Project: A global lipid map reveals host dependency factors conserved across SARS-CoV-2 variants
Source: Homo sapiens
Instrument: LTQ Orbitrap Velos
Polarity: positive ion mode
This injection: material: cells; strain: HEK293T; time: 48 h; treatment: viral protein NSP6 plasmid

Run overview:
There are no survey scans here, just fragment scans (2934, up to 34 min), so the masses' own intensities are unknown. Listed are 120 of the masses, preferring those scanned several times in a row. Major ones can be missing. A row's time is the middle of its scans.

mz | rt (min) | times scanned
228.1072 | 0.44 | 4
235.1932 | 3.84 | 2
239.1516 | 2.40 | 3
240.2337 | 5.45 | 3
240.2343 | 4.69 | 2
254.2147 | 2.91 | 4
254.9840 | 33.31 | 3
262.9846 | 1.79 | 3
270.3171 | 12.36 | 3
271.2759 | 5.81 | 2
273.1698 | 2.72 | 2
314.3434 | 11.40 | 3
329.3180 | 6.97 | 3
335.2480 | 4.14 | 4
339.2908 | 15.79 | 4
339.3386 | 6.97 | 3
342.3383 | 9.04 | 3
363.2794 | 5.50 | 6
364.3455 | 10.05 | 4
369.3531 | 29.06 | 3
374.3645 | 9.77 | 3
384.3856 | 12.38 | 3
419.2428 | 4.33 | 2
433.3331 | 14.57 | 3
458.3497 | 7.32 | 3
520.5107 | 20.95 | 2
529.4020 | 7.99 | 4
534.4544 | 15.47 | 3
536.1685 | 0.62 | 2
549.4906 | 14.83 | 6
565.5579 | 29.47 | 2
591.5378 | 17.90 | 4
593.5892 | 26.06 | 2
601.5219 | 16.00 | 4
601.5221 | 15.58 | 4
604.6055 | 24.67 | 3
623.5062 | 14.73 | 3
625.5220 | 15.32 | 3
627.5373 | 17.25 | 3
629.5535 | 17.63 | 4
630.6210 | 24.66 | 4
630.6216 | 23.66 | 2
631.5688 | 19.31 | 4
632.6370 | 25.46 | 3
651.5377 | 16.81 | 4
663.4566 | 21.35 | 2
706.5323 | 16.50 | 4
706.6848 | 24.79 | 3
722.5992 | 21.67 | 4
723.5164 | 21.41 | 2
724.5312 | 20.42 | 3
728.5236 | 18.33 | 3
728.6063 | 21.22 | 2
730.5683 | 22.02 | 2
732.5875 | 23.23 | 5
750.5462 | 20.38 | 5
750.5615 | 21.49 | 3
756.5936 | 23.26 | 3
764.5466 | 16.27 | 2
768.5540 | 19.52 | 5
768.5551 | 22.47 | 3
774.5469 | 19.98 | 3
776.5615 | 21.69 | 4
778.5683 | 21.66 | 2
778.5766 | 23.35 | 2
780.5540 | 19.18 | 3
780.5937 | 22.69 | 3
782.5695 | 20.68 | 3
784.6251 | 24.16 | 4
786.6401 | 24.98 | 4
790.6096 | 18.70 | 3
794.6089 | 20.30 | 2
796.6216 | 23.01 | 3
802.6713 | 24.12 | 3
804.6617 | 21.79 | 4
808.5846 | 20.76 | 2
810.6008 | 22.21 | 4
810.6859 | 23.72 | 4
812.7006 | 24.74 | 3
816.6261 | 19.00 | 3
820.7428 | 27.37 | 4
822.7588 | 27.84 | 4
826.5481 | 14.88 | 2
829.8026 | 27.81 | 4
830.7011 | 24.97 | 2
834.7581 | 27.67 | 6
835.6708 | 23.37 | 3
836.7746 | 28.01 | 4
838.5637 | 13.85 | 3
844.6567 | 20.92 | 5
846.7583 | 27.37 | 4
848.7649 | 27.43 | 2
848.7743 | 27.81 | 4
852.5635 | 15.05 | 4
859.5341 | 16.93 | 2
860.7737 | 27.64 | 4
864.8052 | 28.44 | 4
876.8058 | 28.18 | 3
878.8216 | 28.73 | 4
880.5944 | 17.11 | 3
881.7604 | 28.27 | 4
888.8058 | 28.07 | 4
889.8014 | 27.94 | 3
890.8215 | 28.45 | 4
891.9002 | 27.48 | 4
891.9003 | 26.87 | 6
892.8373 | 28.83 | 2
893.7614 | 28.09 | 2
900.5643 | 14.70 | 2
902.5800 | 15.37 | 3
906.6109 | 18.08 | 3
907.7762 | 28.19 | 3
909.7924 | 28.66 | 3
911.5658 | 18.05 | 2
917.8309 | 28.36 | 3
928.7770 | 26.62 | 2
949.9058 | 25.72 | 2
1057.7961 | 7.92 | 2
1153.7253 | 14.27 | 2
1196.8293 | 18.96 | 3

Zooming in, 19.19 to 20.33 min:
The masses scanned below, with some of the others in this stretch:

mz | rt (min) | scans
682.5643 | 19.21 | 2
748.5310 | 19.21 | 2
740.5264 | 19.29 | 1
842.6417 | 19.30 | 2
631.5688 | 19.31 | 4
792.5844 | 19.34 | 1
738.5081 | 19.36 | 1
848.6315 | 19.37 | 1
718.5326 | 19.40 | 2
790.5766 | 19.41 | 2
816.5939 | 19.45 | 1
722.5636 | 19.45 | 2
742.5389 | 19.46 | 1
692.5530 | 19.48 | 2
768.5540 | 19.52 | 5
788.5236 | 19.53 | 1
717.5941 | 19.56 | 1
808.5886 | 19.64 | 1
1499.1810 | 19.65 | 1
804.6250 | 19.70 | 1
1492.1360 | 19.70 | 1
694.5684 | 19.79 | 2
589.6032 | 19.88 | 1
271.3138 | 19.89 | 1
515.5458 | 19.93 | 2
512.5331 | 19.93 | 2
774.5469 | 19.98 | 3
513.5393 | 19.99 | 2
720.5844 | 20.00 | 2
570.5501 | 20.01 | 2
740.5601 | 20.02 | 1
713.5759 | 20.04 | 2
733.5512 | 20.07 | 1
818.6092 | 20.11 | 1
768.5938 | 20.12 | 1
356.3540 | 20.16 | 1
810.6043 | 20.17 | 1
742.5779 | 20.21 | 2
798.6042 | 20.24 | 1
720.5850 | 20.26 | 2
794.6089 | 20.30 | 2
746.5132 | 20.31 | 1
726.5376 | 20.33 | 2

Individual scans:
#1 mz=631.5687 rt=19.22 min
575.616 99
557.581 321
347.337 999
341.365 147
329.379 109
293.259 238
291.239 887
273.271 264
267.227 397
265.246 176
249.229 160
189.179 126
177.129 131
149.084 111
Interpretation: Tentative composition C41H75O4+. This scan alone may not settle the call. Some main peaks are unassigned, so the spectrum may be mixed.

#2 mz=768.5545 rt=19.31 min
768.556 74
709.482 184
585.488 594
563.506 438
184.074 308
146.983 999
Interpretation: Ion C41H80NNaO8P+, likely [M+Na]+ of C41H80NO8P; structure open.
Peaks: 768.556: precursor; 709.482: C38H71NaO8P+; 585.488: C36H66NaO4+; 563.506: C36H67O4+; 146.983: C2H5NaO4P+

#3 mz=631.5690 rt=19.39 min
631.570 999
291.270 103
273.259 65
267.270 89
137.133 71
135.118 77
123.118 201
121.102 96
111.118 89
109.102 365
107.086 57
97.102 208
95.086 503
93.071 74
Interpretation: Ion C41H75O4+, likely [M+H-H2O]+ of C41H76O5; structure open.
Peaks: 631.570: precursor; 291.270: C20H35O+; 273.259: C20H33+; 267.270: C18H35O+; 137.133: C10H17+; 135.118: C10H15+; 123.118: C9H15+; 121.102: C9H13+; 111.118: C8H15+; 109.102: C8H13+; 107.086: C8H11+; 97.102: C7H13+; 95.086: C7H11+; 93.071: C7H9+

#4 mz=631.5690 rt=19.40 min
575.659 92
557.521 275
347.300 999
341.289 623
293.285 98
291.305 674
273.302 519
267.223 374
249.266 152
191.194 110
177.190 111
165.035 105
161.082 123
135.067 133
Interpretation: Tentative composition C41H75O4+. Some main peaks are unassigned, so the spectrum may be mixed.

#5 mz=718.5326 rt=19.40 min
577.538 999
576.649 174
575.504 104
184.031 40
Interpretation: Tentative composition C39H75NO8P+. What was isolated is the M+2 isotope of that ion.

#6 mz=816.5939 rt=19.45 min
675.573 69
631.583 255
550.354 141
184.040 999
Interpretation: Tentative composition C48H83NO7P+. This scan alone may not settle the call.
Peaks: 184.040: C11H6NO2+

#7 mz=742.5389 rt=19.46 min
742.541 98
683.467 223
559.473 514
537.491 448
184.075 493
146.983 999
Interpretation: Likely the lipid PC 31:0 (C39H78NO8P, [M+Na]+).
Peaks: 742.541: precursor; 683.467: C36H69NaO8P+; 537.491: C34H65O4+; 146.983: C2H5NaO4P+

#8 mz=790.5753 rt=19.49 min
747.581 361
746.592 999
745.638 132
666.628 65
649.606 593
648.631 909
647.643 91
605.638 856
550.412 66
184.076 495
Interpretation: Tentative composition C46H81NO7P+. This scan alone may not settle the call. Some main peaks are unassigned, so the spectrum may be mixed.

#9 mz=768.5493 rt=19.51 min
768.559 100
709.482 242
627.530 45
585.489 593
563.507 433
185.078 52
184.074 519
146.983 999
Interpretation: Tentative composition C43H77NO8P+. What was isolated is the M+2 isotope of that ion.

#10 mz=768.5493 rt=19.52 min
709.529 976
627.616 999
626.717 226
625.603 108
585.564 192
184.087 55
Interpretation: Tentative composition C43H77NO8P+. What was isolated is the M+2 isotope of that ion.

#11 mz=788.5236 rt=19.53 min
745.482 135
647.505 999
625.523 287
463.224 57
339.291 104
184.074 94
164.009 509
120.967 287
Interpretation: Tentative composition C43H76NNaO8P+.
Peaks: 745.482: C41H71NaO8P+; 625.523: C41H69O4+; 463.224: C23H37NaO6P+; 339.291: C21H39O3+; 164.009: C2H8NNaO4P+

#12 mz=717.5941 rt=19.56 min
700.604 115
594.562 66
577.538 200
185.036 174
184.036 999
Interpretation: Tentative composition C40H82N2O6P+. This scan alone may not settle the call.

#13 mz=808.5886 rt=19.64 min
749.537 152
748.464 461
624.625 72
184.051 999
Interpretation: Tentatively the lipid PC 38:5 (C46H82NO8P, [M+H]+).
Peaks: 749.537: C43H76NO7P+•

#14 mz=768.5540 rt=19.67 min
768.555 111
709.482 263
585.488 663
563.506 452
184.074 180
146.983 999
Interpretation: Ion C41H80NNaO8P+, likely [M+Na]+ of C41H80NO8P; structure open.
Peaks: 768.555: precursor; 709.482: C38H71NaO8P+; 563.506: C36H67O4+; 146.983: C2H5NaO4P+

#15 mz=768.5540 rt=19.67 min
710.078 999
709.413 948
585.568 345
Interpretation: Tentative composition C41H80NNaO8P+. This scan alone may not settle the call. Some main peaks are unassigned, so the spectrum may be mixed.

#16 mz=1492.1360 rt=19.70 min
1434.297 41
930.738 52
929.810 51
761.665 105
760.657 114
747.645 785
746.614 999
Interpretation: Tentative composition C82H161N2O16P2+. This ion alone may not settle the call. Some main peaks are unassigned, so the spectrum may be mixed.

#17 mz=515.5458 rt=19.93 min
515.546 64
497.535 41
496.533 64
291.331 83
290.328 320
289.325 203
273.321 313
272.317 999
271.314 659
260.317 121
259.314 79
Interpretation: Likely inorganic or metal-containing ion. This scan alone may not settle the call.

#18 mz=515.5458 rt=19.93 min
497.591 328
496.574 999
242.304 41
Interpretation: Likely inorganic or metal-containing ion.

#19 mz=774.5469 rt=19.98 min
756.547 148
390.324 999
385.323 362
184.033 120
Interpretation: Tentative composition C45H77NO7P+. This scan alone may not settle the call.

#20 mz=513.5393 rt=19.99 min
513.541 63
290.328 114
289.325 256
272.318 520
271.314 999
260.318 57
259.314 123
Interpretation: Likely inorganic or metal-containing ion. This scan alone may not settle the call.

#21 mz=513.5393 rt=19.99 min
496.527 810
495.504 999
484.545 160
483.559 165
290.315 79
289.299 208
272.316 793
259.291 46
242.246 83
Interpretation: Likely inorganic or metal-containing ion. This scan alone may not settle the call.

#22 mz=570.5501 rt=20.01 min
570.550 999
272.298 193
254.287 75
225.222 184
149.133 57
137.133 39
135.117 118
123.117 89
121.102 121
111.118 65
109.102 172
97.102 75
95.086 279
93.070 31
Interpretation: Fragments with one fitting formula: 149.133 C11H17+, 137.133 C10H17+, 135.117 C10H15+, 123.117 C9H15+, 121.102 C9H13+, 111.118 C8H15+, 109.102 C8H13+, 97.102 C7H13+, 95.086 C7H11+, 93.070 C7H9+.

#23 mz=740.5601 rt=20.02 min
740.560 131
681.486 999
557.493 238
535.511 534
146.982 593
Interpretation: Tentatively the lipid PC O-32:1 (C40H80NO7P, [M+Na]+).
Peaks: 740.560: precursor; 681.486: C37H71NaO7P+; 557.493: C35H66NaO3+; 146.982: C2H5NaO4P+

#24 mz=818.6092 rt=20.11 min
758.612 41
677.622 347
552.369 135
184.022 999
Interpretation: Tentative composition C48H85NO7P+. This scan alone may not settle the call.

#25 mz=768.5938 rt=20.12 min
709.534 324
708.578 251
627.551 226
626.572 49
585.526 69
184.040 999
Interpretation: Tentatively the lipid PC O-36:4 (C44H82NO7P, [M+H]+).
Peaks: 627.551: C38H76O4P+; 585.526: C39H69O3+; 184.040: C11H6NO2+

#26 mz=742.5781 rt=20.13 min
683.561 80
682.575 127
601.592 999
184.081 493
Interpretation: Tentative composition C42H81NO7P+. This scan alone may not settle the call.

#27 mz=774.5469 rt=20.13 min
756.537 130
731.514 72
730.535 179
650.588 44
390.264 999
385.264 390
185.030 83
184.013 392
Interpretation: Tentative composition C45H77NO7P+. This scan alone may not settle the call.

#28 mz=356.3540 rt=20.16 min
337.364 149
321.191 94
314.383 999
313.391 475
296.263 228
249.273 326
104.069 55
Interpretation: Composition C22H46NO2+; not identified further. Some main peaks are unassigned, so the spectrum may be mixed.

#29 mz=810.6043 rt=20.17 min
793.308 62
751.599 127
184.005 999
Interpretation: Likely the lipid PC 38:4 (C46H84NO8P, [M+H]+).

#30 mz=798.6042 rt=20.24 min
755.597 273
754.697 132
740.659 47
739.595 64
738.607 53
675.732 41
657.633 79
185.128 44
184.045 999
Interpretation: Tentative composition C45H85NO8P+.
Peaks: 755.597: C44H84O7P+

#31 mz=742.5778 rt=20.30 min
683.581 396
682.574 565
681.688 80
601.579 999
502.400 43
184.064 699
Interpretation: Tentative composition C42H81NO7P+. This scan alone may not settle the call.

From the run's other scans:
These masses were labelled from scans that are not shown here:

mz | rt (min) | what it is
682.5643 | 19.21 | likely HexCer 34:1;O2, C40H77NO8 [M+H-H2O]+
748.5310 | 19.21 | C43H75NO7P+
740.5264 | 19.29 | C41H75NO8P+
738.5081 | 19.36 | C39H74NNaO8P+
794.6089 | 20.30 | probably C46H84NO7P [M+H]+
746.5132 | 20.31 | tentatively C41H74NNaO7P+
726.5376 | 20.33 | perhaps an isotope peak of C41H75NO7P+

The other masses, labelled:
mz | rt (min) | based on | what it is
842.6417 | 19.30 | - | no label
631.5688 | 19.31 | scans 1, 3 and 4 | probably C41H76O5 [M+H-H2O]+
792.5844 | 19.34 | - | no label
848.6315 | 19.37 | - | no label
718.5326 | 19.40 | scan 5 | perhaps an isotope peak of C39H75NO8P+
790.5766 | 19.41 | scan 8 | tentatively C46H81NO7P+ (the spectrum may be mixed)
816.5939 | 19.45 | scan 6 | tentatively C48H83NO7P+
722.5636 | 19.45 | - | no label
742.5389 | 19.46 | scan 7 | likely PC 31:0, C39H78NO8P [M+Na]+
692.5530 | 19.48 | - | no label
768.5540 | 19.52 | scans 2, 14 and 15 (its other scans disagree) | probably C41H80NO8P [M+Na]+
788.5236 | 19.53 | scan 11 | tentatively C43H76NNaO8P+
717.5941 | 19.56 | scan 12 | tentatively C40H82N2O6P+
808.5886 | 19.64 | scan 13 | tentatively PC 38:5, C46H82NO8P [M+H]+
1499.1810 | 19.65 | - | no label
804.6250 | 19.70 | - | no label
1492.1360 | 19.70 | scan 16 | tentatively C82H161N2O16P2+ (the spectrum may be mixed)
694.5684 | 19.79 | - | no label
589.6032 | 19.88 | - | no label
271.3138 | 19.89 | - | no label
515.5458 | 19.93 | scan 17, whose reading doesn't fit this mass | no label
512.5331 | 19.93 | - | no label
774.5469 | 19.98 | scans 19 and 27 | tentatively C45H77NO7P+
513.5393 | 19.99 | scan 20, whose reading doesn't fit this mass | no label
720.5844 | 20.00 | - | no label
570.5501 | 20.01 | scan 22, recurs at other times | no label (perhaps background, or a peak's tail)
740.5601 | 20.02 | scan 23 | tentatively PC O-32:1, C40H80NO7P [M+Na]+
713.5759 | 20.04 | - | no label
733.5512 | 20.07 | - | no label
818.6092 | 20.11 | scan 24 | tentatively C48H85NO7P+
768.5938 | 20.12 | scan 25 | tentatively PC O-36:4, C44H82NO7P [M+H]+
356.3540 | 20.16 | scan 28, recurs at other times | probably C22H46NO2+ (the spectrum may be mixed) (perhaps background, or a peak's tail)
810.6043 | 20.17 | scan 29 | likely PC 38:4, C46H84NO8P [M+H]+
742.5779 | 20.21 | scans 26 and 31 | tentatively C42H81NO7P+
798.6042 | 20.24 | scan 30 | tentatively C45H85NO8P+
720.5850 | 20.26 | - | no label